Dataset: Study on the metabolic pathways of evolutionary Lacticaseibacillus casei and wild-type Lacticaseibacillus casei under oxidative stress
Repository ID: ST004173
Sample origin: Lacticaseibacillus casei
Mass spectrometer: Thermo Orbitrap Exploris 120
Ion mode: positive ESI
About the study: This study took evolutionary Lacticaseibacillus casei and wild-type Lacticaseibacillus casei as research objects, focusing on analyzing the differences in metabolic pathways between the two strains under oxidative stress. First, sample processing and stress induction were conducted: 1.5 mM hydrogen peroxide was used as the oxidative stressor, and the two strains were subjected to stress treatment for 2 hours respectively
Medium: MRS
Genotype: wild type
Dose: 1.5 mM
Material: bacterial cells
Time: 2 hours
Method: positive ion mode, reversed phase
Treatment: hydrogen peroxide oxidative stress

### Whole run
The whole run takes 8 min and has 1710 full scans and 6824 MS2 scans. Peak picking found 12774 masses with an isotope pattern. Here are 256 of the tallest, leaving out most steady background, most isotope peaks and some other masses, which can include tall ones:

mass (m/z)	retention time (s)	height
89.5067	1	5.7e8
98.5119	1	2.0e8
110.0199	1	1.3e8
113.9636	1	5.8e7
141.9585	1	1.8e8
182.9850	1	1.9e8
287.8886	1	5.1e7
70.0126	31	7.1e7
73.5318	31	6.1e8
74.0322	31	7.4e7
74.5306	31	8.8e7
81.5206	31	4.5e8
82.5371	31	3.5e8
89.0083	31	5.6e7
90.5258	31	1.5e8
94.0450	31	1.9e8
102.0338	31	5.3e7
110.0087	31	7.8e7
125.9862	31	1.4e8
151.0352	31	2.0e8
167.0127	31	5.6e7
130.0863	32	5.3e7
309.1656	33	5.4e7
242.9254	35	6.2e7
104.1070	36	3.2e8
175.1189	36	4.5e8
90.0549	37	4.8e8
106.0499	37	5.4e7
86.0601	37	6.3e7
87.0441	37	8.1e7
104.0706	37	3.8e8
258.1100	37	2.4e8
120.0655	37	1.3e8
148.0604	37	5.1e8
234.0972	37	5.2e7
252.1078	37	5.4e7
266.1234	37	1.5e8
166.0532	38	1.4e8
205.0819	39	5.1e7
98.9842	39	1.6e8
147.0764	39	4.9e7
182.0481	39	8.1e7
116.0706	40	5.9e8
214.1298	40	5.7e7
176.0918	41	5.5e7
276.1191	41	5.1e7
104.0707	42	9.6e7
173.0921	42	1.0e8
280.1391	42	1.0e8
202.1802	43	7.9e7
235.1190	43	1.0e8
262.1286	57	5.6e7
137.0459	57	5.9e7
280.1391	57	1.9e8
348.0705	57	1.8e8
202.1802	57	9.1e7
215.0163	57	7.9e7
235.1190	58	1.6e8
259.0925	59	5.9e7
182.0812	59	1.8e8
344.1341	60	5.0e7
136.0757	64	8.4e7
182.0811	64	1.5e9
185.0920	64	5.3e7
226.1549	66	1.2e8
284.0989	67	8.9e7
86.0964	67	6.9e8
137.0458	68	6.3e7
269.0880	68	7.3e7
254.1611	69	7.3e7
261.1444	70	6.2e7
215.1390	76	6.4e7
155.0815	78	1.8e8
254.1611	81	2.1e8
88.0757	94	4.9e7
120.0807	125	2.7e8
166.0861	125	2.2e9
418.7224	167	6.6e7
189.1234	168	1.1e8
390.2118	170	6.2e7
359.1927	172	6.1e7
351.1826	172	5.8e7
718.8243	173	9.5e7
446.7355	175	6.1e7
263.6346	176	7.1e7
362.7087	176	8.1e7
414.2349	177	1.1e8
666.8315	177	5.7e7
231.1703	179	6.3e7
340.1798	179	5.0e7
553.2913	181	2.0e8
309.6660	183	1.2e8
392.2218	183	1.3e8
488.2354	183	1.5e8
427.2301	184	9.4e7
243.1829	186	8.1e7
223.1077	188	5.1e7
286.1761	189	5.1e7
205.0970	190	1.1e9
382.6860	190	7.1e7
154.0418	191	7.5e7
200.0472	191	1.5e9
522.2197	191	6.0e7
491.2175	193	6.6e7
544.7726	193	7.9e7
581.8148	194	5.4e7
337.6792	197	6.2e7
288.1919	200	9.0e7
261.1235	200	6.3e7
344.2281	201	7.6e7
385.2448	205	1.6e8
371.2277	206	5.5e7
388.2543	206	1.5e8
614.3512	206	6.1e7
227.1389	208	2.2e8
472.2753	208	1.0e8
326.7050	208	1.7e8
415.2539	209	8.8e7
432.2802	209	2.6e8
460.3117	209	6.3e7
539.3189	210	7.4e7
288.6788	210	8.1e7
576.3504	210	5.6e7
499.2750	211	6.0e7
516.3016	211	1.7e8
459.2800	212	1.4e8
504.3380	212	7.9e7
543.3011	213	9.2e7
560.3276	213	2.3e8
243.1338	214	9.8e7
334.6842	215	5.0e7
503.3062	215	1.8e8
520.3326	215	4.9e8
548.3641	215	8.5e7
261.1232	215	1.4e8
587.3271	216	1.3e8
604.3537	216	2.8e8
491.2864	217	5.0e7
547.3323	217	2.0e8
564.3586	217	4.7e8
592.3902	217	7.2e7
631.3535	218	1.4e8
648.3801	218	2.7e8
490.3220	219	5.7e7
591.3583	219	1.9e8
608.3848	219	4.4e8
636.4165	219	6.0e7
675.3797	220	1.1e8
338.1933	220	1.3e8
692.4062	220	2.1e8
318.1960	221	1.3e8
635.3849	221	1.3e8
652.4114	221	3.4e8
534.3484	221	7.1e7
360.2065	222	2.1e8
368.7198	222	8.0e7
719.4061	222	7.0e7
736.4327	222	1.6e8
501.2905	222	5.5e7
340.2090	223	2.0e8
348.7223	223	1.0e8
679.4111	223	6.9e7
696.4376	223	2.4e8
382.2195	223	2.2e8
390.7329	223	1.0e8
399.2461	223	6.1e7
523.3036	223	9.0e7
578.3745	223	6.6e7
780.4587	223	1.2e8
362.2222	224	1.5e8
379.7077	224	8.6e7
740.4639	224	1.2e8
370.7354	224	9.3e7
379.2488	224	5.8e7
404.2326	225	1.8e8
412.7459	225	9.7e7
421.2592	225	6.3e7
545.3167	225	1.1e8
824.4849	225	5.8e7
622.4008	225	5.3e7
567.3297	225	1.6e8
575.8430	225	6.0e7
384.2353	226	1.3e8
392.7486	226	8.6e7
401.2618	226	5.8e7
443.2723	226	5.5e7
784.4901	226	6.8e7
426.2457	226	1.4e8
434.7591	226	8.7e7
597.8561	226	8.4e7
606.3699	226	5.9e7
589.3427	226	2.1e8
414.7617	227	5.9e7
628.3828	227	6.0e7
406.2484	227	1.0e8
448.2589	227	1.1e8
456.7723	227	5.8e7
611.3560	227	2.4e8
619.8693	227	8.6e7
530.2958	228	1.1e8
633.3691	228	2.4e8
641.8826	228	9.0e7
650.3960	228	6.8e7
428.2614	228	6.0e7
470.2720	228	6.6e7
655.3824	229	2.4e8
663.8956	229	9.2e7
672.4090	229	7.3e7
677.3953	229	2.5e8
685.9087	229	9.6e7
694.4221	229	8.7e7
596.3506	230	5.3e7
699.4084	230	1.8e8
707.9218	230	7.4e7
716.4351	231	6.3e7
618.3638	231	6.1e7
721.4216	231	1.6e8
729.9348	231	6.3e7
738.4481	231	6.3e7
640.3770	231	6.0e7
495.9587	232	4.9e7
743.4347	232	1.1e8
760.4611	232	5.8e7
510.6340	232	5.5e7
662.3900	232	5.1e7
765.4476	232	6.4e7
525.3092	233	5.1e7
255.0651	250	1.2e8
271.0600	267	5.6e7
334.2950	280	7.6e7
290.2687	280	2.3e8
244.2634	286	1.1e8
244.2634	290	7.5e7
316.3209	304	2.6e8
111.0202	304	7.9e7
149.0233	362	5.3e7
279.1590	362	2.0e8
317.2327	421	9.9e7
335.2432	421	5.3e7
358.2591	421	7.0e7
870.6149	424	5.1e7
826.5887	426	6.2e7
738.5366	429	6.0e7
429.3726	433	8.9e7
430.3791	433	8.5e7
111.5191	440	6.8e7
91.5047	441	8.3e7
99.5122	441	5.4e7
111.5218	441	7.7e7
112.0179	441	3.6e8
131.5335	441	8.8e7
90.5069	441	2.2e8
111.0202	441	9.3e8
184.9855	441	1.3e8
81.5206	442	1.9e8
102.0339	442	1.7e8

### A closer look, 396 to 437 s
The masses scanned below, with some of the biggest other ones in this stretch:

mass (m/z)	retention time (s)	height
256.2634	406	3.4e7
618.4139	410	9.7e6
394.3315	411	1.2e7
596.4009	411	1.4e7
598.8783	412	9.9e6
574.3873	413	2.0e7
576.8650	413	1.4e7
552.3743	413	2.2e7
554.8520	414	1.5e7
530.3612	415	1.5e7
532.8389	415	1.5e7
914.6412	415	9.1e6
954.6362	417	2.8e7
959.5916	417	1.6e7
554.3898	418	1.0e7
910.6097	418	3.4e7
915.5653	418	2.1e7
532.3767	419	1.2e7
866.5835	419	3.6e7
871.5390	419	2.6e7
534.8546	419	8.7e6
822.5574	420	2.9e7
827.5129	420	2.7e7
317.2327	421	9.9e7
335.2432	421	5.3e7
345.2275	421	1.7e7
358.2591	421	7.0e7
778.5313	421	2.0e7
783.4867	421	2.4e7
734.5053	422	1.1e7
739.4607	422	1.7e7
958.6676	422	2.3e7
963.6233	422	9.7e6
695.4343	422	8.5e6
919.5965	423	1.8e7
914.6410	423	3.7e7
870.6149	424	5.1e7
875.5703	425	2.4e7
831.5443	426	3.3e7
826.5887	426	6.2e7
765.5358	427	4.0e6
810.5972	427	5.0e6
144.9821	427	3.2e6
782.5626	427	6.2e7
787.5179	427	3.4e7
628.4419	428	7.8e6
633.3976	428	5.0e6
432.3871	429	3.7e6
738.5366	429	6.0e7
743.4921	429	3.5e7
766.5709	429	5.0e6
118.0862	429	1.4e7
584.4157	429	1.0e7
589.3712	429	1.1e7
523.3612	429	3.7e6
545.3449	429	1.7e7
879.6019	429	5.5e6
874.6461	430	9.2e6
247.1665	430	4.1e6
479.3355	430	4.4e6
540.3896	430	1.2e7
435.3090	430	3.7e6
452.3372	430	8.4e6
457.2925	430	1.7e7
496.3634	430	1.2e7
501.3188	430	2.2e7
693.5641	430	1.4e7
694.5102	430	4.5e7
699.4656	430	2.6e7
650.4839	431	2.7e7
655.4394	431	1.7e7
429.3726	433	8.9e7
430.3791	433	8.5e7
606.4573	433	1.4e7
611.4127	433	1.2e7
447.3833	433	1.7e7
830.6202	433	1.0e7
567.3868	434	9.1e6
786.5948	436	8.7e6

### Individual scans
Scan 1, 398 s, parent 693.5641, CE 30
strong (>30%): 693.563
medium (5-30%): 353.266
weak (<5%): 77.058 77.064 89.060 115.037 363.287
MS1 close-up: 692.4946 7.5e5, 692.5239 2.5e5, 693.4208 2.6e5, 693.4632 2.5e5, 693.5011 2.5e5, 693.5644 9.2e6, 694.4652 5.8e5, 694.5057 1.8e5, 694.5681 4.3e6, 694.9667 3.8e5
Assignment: Ion formula probably C40H78NaO7+.
Peak formulas, by exact mass: 693.563 precursor | 363.287 C21H40NaO3+ | 353.266 C19H38NaO4+ | 115.037 C3H8NaO3+

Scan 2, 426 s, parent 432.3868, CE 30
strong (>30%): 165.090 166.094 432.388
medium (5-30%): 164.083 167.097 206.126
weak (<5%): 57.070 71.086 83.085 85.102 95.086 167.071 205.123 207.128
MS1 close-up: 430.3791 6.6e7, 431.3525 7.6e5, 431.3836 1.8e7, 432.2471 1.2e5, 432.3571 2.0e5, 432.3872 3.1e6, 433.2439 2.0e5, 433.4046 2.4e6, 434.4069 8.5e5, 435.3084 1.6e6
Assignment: By mass alone: 71.086 C5H11+, 57.070 C4H9+.

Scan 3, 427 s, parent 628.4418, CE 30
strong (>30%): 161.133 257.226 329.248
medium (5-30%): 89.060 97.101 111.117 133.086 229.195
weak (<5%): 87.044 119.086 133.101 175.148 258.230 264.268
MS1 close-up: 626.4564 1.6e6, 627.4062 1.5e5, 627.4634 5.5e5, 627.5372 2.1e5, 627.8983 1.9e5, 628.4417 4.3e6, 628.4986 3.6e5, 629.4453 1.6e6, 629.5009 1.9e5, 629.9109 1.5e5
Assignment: Likely formula C34H58O9 ([M+NH4]+, ion C34H62NO9+).
Peak formulas, by exact mass: 329.248 C22H33O2+ | 257.226 C19H29+ | 229.195 C17H25+ | 161.133 C12H17+ | 111.117 C8H15+ | 97.101 C7H13+

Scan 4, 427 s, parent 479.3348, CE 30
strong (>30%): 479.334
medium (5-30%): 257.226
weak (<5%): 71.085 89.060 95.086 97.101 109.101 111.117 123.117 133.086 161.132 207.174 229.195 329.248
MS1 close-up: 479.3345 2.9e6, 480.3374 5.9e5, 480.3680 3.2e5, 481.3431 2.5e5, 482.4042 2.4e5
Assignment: Likely formula C26H48O6 ([M+Na]+, ion C26H48NaO6+). This ion alone may not settle the call.
Peak formulas, by exact mass: 479.334 precursor | 257.226 C19H29+ | 229.195 C17H25+ | 207.174 C14H23O+ | 161.132 C12H17+ | 123.117 C9H15+ | 111.117 C8H15+ | 109.101 C8H13+ | 97.101 C7H13+ | 95.086 C7H11+ | 71.085 C5H11+

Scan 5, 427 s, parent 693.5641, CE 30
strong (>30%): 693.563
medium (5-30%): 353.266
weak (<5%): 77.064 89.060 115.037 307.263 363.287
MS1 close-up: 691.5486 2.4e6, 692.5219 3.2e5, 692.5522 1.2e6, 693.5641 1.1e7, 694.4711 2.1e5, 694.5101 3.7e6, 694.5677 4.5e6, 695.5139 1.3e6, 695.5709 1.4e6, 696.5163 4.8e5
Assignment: Ion formula probably C40H78NaO7+.
Peak formulas, by exact mass: 693.563 precursor | 363.287 C21H40NaO3+ | 353.266 C19H38NaO4+ | 307.263 C20H35O2+ | 115.037 C3H8NaO3+

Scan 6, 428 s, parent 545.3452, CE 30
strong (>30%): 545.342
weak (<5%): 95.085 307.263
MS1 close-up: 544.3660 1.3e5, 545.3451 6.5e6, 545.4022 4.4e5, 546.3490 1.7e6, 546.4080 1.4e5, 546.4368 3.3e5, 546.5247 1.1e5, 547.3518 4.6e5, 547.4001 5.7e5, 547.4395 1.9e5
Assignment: [M+Na]+ of C30H50O7; best candidate, uncertain: CC(C)C1=CC2=CCC3C(C)(C(=O)OCCOCCOCCOCCOCCO)CCCC3(C)C2CC1. This ion alone may not settle the call.
Peak formulas, by exact mass: 545.342 precursor | 307.263 C20H35O2+ | 95.085 C7H11+

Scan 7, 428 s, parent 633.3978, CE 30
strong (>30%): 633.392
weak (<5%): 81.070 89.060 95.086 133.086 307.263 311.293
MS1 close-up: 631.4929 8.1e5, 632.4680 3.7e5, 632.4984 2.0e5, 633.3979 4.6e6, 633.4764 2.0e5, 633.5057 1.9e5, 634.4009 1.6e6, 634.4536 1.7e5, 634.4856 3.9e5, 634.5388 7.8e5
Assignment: Elutes with scan 3, and together they fit one molecule, C34H58O9, as [M+NH4]+ there and [M+Na]+ here. Going by this scan only: By mass alone: 133.086 C6H13O3+, 95.086 C7H11+, 89.060 C4H9O2+, 81.070 C6H9+. Possible markers: 133.086 (polyethylene glycol unit), 89.060 (polyethylene glycol unit).

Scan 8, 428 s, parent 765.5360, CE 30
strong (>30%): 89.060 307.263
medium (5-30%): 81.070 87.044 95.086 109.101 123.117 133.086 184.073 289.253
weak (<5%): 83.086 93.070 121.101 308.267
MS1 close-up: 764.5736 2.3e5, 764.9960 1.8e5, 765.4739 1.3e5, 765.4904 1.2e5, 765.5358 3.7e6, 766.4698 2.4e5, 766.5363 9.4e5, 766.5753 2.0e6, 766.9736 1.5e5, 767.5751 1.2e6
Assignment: Ion formula probably C40H77O13+. This ion alone may not settle the call.
Peak formulas, by exact mass: 307.263 C20H35O2+ | 289.253 C20H33O+ | 133.086 C6H13O3+ | 123.117 C9H15+ | 121.101 C9H13+ | 109.101 C8H13+ | 95.086 C7H11+ | 93.070 C7H9+ | 89.060 C4H9O2+ | 87.044 C4H7O2+ | 83.086 C6H11+ | 81.070 C6H9+

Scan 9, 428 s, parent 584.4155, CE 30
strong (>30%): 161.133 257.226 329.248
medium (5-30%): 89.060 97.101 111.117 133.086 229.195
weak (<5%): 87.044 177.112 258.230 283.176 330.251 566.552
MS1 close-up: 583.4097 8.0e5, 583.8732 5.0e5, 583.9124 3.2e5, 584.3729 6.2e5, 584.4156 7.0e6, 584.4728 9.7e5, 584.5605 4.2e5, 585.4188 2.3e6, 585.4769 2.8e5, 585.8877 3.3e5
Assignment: Likely formula C32H54O8 ([M+NH4]+, ion C32H58NO8+).
Peak formulas, by exact mass: 257.226 C19H29+ | 229.195 C17H25+ | 161.133 C12H17+ | 111.117 C8H15+ | 97.101 C7H13+

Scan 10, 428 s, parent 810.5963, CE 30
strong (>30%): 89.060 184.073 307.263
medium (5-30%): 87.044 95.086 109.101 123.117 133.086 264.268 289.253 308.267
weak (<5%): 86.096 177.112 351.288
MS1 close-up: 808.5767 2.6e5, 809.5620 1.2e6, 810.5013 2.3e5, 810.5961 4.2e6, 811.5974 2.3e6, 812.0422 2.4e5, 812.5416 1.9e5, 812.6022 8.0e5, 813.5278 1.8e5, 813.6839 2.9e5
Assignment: By mass alone: 133.086 C6H13O3+, 123.117 C9H15+, 109.101 C8H13+, 95.086 C7H11+, 89.060 C4H9O2+, 87.044 C4H7O2+. Possible markers: 133.086 (polyethylene glycol unit), 89.060 (polyethylene glycol unit).

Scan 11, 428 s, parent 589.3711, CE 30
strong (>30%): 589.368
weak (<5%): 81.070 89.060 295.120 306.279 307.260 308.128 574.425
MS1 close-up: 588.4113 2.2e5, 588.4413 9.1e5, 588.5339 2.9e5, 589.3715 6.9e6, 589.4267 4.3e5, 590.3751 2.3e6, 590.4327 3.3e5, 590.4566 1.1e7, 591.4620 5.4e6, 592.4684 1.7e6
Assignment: Elutes with scan 9, and together they fit one molecule, C32H54O8, as [M+NH4]+ there and [M+Na]+ here. The ion is then C32H54NaO8+.

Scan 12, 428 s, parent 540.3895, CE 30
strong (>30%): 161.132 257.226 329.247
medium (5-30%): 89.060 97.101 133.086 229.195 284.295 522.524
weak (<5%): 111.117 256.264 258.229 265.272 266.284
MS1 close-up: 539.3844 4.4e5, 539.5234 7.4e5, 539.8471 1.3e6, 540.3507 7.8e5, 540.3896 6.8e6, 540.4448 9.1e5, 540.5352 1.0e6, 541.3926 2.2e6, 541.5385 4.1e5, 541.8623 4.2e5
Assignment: Elutes with scan 6, and the two masses fit one molecule, C30H50O7, as [M+Na]+ there and [M+NH4]+ here. [M+NH4]+ of C30H50O7; best candidate, uncertain: CC(C)C1=CC2=CCC3C(C)(C(=O)OCCOCCOCCOCCOCCO)CCCC3(C)C2CC1.
Chance of each structure for C30H50O7 [M+NH4]+: 0.70 CC(C)C1=CC2=CCC3C(C)(C(=O)OCCOCCOCCOCCOCCO)CCCC3(C)C2CC1 | 0.30 something else
Peak formulas, by exact mass: 284.295 C18H38NO+ | 266.284 C18H36N+ | 257.226 C19H29+ | 229.195 C17H25+ | 161.132 C12H17+ | 111.117 C8H15+ | 97.101 C7H13+

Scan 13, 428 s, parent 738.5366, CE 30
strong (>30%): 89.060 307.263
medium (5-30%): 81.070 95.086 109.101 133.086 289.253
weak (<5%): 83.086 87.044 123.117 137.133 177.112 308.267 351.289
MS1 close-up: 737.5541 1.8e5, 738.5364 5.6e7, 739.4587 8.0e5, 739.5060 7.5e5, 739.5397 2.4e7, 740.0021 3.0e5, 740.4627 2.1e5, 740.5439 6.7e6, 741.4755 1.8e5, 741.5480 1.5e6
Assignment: [M+NH4]+ of C38H72O12; a weak lead is CCCCCC=CCC=CCCCCCCCC(=O)OCCOCCOCCOCCOCCOCCOCCOCCOCCOCCO or something close to it.
Peak formulas, by exact mass: 307.263 C20H35O2+ | 289.253 C20H33O+ | 133.086 C6H13O3+ | 109.101 C8H13+ | 95.086 C7H11+ | 89.060 C4H9O2+ | 87.044 C4H7O2+ | 81.070 C6H9+

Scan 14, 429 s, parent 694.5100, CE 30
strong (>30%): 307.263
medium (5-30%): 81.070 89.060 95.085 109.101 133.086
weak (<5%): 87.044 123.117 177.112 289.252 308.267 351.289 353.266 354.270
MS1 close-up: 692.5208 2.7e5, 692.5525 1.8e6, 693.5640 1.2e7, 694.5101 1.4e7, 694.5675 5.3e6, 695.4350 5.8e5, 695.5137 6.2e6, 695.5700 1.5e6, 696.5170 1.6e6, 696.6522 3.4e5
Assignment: Likely formula C36H68O11 ([M+NH4]+, ion C36H72NO11+). Likely class: Fatty Acyls.
Chance of each structure for C36H68O11 [M+NH4]+: 0.22 CCCCCC=CCC=CCCCCCCCC(=O)OCCOCCOCCOCCOCCOCCOCCOCCOCCO (in silico) | 0.78 something else
Peak formulas, by exact mass: 307.263 C20H35O2+ | 133.086 C6H13O3+ | 109.101 C8H13+ | 95.085 C7H11+ | 89.060 C4H9O2+ | 81.070 C6H9+

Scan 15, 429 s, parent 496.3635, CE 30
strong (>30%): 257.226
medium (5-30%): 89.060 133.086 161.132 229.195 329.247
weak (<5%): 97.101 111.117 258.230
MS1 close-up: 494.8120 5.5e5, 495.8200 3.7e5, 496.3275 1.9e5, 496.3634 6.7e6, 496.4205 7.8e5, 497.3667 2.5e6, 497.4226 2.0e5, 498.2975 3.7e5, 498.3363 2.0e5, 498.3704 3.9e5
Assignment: Likely formula C28H46O6 ([M+NH4]+, ion C28H50NO6+). Likely class: Prenol lipids.
Chance of each structure for C28H46O6 [M+NH4]+: 0.07 CC(C)C1=CC2=CCC3C(C)(C(=O)OCCOCCOCCOCCO)CCCC3(C)C2CC1 (in silico) | 0.06 C=CC1(C)CCC2C(=CCC3C(C)(C(=O)OCCOCCOCCOCCO)CCCC23C)C1 (in silico) | 0.87 something else
Peak formulas, by exact mass: 257.226 C19H29+ | 229.195 C17H25+ | 161.132 C12H17+ | 111.117 C8H15+ | 97.101 C7H13+

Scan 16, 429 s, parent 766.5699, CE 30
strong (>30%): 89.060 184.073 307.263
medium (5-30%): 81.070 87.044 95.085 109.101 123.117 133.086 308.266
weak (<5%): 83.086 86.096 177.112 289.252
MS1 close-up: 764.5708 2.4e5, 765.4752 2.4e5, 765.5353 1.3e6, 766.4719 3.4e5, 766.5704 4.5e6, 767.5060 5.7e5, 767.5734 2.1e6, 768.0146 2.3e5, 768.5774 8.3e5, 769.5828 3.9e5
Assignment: By mass alone: 133.086 C6H13O3+, 123.117 C9H15+, 109.101 C8H13+, 95.085 C7H11+, 89.060 C4H9O2+, 87.044 C4H7O2+, 81.070 C6H9+. Possible markers: 133.086 (polyethylene glycol unit), 89.060 (polyethylene glycol unit).

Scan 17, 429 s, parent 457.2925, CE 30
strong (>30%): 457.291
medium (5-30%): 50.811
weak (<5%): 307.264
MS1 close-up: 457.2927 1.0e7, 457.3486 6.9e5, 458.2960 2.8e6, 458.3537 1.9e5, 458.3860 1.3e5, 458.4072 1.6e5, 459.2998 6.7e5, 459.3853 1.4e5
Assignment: The ion is C26H42NaO5+. This ion alone may not settle the call.

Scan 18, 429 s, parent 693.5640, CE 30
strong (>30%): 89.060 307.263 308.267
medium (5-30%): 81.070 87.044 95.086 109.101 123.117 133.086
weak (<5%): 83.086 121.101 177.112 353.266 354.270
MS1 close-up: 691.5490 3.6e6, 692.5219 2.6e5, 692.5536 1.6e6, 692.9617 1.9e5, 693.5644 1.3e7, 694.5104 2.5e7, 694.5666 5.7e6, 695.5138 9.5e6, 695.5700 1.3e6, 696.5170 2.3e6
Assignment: Ion formula probably C40H78NaO7+. This scan alone may not settle the call.
Peak formulas, by exact mass: 353.266 C19H38NaO4+ | 307.263 C20H35O2+ | 123.117 C9H15+ | 109.101 C8H13+ | 95.086 C7H11+ | 87.044 C4H7O2+ | 83.086 C6H11+ | 81.070 C6H9+

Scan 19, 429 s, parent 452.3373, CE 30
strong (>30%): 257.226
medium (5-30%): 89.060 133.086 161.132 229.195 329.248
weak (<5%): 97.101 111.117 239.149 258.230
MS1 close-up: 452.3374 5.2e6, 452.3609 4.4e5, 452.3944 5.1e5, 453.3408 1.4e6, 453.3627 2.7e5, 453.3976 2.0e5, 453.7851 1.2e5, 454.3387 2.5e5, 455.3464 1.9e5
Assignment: Appears at about the same time as scan 17, and the two masses fit one molecule, C26H42O5, as [M+Na]+ there and [M+NH4]+ here. So this ion is probably C26H46NO5+.
Peak formulas, by exact mass: 257.226 C19H29+ (loss of C7H17NO5) | 229.195 C17H25+ | 161.132 C12H17+ | 97.101 C7H13+

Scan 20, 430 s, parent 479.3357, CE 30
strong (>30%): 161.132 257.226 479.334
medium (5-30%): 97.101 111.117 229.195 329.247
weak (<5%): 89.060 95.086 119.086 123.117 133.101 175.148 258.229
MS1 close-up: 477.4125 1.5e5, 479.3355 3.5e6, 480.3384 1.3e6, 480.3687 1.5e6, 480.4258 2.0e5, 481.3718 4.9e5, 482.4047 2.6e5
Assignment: Comes out with scan 15, and together they fit one molecule, C28H46O6, as [M+NH4]+ there and [M+H]+ here. The ion is then C28H47O6+.
Peak formulas, by exact mass: 479.334 precursor | 329.247 C22H33O2+ (loss of C6H14O4) | 257.226 C19H29+ | 229.195 C17H25+ | 161.132 C12H17+ | 111.117 C8H15+ | 97.101 C7H13+

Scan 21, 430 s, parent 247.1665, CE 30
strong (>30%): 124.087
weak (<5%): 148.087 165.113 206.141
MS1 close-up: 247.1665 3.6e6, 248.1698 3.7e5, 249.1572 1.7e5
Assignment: Ion formula probably C12H19N6+.
Peak formulas, by exact mass: 124.087 C6H10N3+ (loss of C6H9N3)

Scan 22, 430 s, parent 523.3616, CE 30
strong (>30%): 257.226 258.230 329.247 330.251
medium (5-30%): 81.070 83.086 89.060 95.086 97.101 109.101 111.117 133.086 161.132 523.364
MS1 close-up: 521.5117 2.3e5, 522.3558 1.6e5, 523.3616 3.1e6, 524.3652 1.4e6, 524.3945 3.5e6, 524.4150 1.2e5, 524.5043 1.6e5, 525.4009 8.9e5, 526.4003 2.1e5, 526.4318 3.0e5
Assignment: Appears at about the same time as scan 6, and together they fit one molecule, C30H50O7, as [M+Na]+ there and [M+H]+ here. Without that clue: Likely formula C28H52O7 ([M+Na]+, ion C28H52NaO7+). This ion alone may not settle the call.
Peak formulas, by exact mass: 523.364 precursor | 257.226 C19H29+ | 161.132 C12H17+ | 111.117 C8H15+ | 109.101 C8H13+ | 97.101 C7H13+ | 95.086 C7H11+ | 83.086 C6H11+ | 81.070 C6H9+

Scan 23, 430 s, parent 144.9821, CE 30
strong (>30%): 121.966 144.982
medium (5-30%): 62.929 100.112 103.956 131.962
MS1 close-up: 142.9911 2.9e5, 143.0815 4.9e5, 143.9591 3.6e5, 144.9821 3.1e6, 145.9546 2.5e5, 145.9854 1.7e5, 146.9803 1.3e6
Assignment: Likely inorganic or metal-containing ion.

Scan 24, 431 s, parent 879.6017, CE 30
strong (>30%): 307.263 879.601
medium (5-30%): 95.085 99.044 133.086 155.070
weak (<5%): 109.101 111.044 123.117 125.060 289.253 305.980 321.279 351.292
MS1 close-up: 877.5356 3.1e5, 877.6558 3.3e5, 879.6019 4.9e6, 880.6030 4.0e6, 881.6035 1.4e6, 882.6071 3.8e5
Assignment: By mass alone: 155.070 C8H11O3+, 133.086 C6H13O3+, 111.044 C6H7O2+, 109.101 C8H13+, 99.044 C5H7O2+, 95.085 C7H11+. Possible markers: 133.086 (polyethylene glycol unit).

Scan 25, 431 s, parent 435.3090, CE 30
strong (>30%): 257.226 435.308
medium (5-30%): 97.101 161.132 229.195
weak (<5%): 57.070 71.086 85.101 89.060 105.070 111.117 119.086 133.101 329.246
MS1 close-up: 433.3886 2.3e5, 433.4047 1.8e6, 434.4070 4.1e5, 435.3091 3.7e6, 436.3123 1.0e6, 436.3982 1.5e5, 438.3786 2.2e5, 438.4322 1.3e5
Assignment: Appears at about the same time as scan 17, and the two masses fit one molecule, C26H42O5, as [M+Na]+ there and [M+H]+ here. From this scan alone: By mass alone: 161.132 C12H17+, 111.117 C8H15+, 97.101 C7H13+, 89.060 C4H9O2+, 71.086 C5H11+, 57.070 C4H9+.

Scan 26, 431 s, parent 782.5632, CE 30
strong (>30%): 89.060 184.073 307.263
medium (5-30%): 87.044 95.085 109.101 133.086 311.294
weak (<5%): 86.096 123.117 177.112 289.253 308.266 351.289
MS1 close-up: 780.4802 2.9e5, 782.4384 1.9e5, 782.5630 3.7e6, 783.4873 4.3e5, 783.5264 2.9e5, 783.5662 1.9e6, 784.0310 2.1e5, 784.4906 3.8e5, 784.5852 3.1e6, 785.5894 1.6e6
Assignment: Elutes with scan 8, and together they fit one molecule, C40H76O13, as [M+H]+ there and [M+NH4]+ here. Going by this scan only: By mass alone: 133.086 C6H13O3+, 109.101 C8H13+, 95.085 C7H11+, 89.060 C4H9O2+, 87.044 C4H7O2+. Possible markers: 133.086 (polyethylene glycol unit), 89.060 (polyethylene glycol unit).

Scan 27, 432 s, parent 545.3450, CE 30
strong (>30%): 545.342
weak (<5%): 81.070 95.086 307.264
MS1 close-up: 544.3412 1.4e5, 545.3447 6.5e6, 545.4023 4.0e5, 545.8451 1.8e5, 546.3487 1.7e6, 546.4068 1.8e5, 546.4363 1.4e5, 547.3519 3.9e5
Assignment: [M+Na]+ of C30H50O7; best candidate, uncertain: CC(C)C1=CC2=CCC3C(C)(C(=O)OCCOCCOCCOCCOCCO)CCCC3(C)C2CC1. This ion alone may not settle the call.
Peak formulas, by exact mass: 545.342 precursor | 307.264 C20H35O2+ | 95.086 C7H11+ | 81.070 C6H9+

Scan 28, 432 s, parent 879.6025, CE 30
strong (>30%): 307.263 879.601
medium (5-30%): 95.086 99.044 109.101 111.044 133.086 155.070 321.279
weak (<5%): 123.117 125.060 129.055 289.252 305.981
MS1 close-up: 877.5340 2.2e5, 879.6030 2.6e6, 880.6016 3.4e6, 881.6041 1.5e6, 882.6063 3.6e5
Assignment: By mass alone: 155.070 C8H11O3+, 133.086 C6H13O3+, 129.055 C6H9O3+, 125.060 C7H9O2+, 123.117 C9H15+, 111.044 C6H7O2+, 109.101 C8H13+, 99.044 C5H7O2+, 95.086 C7H11+. Possible markers: 133.086 (polyethylene glycol unit).

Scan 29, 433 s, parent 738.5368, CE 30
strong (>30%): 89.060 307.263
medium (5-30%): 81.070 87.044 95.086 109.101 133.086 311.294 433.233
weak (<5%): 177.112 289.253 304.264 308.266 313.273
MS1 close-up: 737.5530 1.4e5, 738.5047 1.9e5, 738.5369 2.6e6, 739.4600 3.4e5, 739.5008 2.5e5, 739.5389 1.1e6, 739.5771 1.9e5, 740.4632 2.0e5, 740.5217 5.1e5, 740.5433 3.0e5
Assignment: [M+NH4]+ of C38H72O12; a weak lead is CCCCCC=CCC=CCCCCCCCC(=O)OCCOCCOCCOCCOCCOCCOCCOCCOCCOCCO or something close to it.
Peak formulas, by exact mass: 313.273 C19H37O3+ | 311.294 C20H39O2+ | 307.263 C20H35O2+ | 289.253 C20H33O+ | 177.112 C8H17O4+ | 133.086 C6H13O3+ | 109.101 C8H13+ | 95.086 C7H11+ | 89.060 C4H9O2+ | 87.044 C4H7O2+ | 81.070 C6H9+

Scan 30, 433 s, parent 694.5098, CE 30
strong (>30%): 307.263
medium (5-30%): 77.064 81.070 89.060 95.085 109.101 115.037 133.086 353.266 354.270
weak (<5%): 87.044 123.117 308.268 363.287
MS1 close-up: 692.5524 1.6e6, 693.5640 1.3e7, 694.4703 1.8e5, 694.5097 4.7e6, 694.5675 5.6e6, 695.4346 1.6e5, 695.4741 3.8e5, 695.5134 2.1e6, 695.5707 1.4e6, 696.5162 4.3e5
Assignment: Likely formula C36H68O11 ([M+NH4]+, ion C36H72NO11+). This scan alone may not settle the call. The spectrum may be mixed.
Chance of each structure for C36H68O11 [M+NH4]+: 0.18 CCCCCC=CCC=CCCCCCCCC(=O)OCCOCCOCCOCCOCCOCCOCCOCCOCCO (in silico) | 0.82 something else
Peak formulas, by exact mass: 307.263 C20H35O2+ | 133.086 C6H13O3+ | 109.101 C8H13+ | 95.085 C7H11+ | 89.060 C4H9O2+ | 87.044 C4H7O2+ | 81.070 C6H9+

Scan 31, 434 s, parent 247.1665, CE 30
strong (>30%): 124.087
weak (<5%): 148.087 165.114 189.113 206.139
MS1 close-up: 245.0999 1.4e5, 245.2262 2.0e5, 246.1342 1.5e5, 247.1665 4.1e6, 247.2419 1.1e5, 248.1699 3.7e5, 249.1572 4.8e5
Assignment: Ion formula probably C12H19N6+.
Peak formulas, by exact mass: 124.087 C6H10N3+ (loss of C6H9N3)

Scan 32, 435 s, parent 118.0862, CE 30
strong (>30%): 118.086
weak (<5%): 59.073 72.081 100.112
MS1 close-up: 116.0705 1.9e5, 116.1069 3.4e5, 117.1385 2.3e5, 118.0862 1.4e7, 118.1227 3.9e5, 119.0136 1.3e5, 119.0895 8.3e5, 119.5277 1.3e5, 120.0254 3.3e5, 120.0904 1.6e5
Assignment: The ion is C5H12NO2+. Likely class: Carboxylic acids and derivatives.
Peak formulas, by exact mass: 118.086 precursor | 72.081 C4H10N+ (loss of CH2O2)

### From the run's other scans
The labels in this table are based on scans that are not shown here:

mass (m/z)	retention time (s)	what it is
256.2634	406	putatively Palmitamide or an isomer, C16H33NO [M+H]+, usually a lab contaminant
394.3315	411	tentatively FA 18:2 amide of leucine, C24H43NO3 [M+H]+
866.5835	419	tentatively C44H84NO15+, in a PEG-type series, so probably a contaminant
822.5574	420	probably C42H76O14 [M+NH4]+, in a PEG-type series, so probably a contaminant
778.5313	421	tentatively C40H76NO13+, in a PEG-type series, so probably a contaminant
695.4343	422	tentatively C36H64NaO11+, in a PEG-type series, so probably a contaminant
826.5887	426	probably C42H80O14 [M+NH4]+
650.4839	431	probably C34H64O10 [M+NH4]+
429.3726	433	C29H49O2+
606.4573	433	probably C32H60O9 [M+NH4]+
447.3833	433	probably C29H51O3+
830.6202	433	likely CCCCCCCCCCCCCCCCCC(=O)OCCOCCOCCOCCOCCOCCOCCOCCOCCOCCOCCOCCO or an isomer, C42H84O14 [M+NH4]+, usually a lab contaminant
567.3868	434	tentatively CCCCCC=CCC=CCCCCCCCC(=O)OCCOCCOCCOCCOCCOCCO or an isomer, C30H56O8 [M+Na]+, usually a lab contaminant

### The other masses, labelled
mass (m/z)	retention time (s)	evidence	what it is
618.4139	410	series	probably a PEG-type polymer or detergent, one of a series 44.026 Da apart in neutral mass
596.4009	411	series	probably a PEG-type polymer or detergent, one of a series 44.026 Da apart in neutral mass
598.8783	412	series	probably a PEG-type polymer or detergent, one of a series 44.026 Da apart in neutral mass
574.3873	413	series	probably a PEG-type polymer or detergent, one of a series 44.026 Da apart in neutral mass
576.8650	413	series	probably a PEG-type polymer or detergent, one of a series 44.026 Da apart in neutral mass
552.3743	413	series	probably a PEG-type polymer or detergent, one of a series 44.026 Da apart in neutral mass
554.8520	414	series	probably a PEG-type polymer or detergent, one of a series 44.026 Da apart in neutral mass
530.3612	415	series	probably a PEG-type polymer or detergent, one of a series 44.026 Da apart in neutral mass
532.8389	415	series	probably a PEG-type polymer or detergent, one of a series 44.026 Da apart in neutral mass
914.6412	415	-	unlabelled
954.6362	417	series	probably a PEG-type polymer or detergent, one of a series 44.026 Da apart in neutral mass
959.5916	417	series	probably a PEG-type polymer or detergent, one of a series 44.026 Da apart in neutral mass
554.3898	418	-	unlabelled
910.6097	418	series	probably a PEG-type polymer or detergent, one of a series 44.026 Da apart in neutral mass
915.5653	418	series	probably a PEG-type polymer or detergent, one of a series 44.026 Da apart in neutral mass
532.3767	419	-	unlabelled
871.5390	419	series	probably a PEG-type polymer or detergent, one of a series 44.026 Da apart in neutral mass
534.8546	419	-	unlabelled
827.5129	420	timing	probably [M+Na]+ of the molecule that gives 822.5574 (C42H76O14), in a PEG-type series, so probably a contaminant
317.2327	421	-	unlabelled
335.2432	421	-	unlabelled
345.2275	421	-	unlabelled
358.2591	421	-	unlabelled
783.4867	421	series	probably a PEG-type polymer or detergent, one of a series 44.026 Da apart in neutral mass
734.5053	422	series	probably a PEG-type polymer or detergent, one of a series 44.026 Da apart in neutral mass
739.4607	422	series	probably a PEG-type polymer or detergent, one of a series 44.026 Da apart in neutral mass
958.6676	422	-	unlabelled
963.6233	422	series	probably a PEG-type polymer or detergent, one of a series 44.026 Da apart in neutral mass
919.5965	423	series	probably a PEG-type polymer or detergent, one of a series 44.026 Da apart in neutral mass
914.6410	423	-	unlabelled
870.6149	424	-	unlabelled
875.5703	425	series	probably a PEG-type polymer or detergent, one of a series 44.026 Da apart in neutral mass
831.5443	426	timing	probably [M+Na]+ of the molecule that gives 826.5887 (C42H80O14)
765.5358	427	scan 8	tentatively C40H77O13+, which with 787.5179 and 782.5626 fits [M+H]+ of C40H76O13
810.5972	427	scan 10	unlabelled
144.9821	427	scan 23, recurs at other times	probably an inorganic or metal-containing ion (perhaps background, or a peak's tail)
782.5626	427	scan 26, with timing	probably [M+NH4]+ of the molecule that gives 765.5358 (tentatively C40H76O13)
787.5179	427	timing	probably [M+Na]+ of the molecule that gives 765.5358 (tentatively C40H76O13)
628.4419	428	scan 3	probably C34H58O9 [M+NH4]+, in a PEG-type series, so probably a contaminant
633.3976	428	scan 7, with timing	probably [M+Na]+ of the molecule that gives 628.4419 (C34H58O9), in a PEG-type series, so probably a contaminant
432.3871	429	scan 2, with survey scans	probably an isotope peak of 430.3791
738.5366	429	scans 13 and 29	tentatively CCCCCC=CCC=CCCCCCCCC(=O)OCCOCCOCCOCCOCCOCCOCCOCCOCCOCCO or an isomer, C38H72O12 [M+NH4]+, usually a lab contaminant
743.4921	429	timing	probably [M+Na]+ of the molecule that gives 738.5366 (C38H72O12), usually a lab contaminant
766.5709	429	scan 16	unlabelled
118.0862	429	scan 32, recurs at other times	C5H12NO2+ (perhaps background, or a peak's tail)
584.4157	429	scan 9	probably C32H54O8 [M+NH4]+, in a PEG-type series, so probably a contaminant
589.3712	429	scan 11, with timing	probably [M+Na]+ of the molecule that gives 584.4157 (C32H54O8), in a PEG-type series, so probably a contaminant
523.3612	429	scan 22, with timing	probably C28H52O7 [M+Na]+, though it may just be [M+H]+ of the molecule that gives 545.3449 (C30H50O7), usually a lab contaminant
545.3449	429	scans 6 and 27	tentatively CC(C)C1=CC2=CCC3C(C)(C(=O)OCCOCCOCCOCCOCCO)CCCC3(C)C2CC1, C30H50O7 [M+Na]+, usually a lab contaminant
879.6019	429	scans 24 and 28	unlabelled
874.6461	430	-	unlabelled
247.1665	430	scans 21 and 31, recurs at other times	tentatively C12H19N6+ (perhaps background, or a peak's tail)
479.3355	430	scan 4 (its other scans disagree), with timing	probably C26H48O6 [M+Na]+, though it may just be [M+H]+ of the molecule that gives 496.3634 (C28H46O6)
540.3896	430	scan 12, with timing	probably [M+NH4]+ of the molecule that gives 545.3449 (C30H50O7), usually a lab contaminant
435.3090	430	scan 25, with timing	probably [M+H]+ of the molecule that gives 457.2925 (C26H42O5)
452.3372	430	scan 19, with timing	probably [M+NH4]+ of the molecule that gives 457.2925 (C26H42O5)
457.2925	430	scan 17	probably C26H42NaO5+, which with 435.3090 and 452.3372 fits [M+Na]+ of C26H42O5
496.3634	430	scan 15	probably C28H46O6 [M+NH4]+, in a PEG-type series, so probably a contaminant
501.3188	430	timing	probably [M+Na]+ of the molecule that gives 496.3634 (C28H46O6), in a PEG-type series, so probably a contaminant
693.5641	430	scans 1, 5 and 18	tentatively C40H78NaO7+
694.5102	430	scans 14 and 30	probably C36H68O11 [M+NH4]+
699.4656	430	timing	probably [M+Na]+ of the molecule that gives 694.5102 (C36H68O11)
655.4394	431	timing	probably [M+Na]+ of the molecule that gives 650.4839 (C34H64O10)
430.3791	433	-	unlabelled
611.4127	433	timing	probably [M+Na]+ of the molecule that gives 606.4573 (C32H60O9)
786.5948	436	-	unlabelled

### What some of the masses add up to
- At 420 s, 2 masses probably come from one molecule, C42H76O14, in a PEG-type series, so probably a contaminant: 822.5574 [M+NH4]+ and 827.5129 [M+Na]+.
- At 426 s, 2 masses probably come from one molecule, C42H80O14: 826.5887 [M+NH4]+ and 831.5443 [M+Na]+.
- At 427 s, 3 masses probably come from one molecule, C40H76O13: 765.5358 [M+H]+, 787.5179 [M+Na]+ and 782.5626 [M+NH4]+.
- At 428 s, 2 masses probably come from one molecule, C34H58O9, in a PEG-type series, so probably a contaminant: 628.4419 [M+NH4]+ and 633.3976 [M+Na]+.
- At 429 s, 2 masses probably come from one molecule, tentatively CCCCCC=CCC=CCCCCCCCC(=O)OCCOCCOCCOCCOCCOCCOCCOCCOCCOCCO or an isomer (C38H72O12), usually a lab contaminant: 738.5366 [M+NH4]+ and 743.4921 [M+Na]+.
- At 429 s, 2 masses probably come from one molecule, C32H54O8, in a PEG-type series, so probably a contaminant: 584.4157 [M+NH4]+ and 589.3712 [M+Na]+.
- At 429 s, 2 masses probably come from one molecule, tentatively CC(C)C1=CC2=CCC3C(C)(C(=O)OCCOCCOCCOCCOCCO)CCCC3(C)C2CC1 (C30H50O7), usually a lab contaminant: 545.3449 [M+Na]+ and 540.3896 [M+NH4]+.
- At 430 s, 2 masses probably come from one molecule, C36H68O11: 694.5102 [M+NH4]+ and 699.4656 [M+Na]+.
- At 430 s, 2 masses probably come from one molecule, C28H46O6, in a PEG-type series, so probably a contaminant: 496.3634 [M+NH4]+ and 501.3188 [M+Na]+.
- At 430 s, 3 masses probably come from one molecule, C26H42O5: 457.2925 [M+Na]+, 435.3090 [M+H]+ and 452.3372 [M+NH4]+.
- At 431 s, 2 masses probably come from one molecule, C34H64O10: 650.4839 [M+NH4]+ and 655.4394 [M+Na]+.
- At 433 s, 2 masses probably come from one molecule, C32H60O9: 606.4573 [M+NH4]+ and 611.4127 [M+Na]+.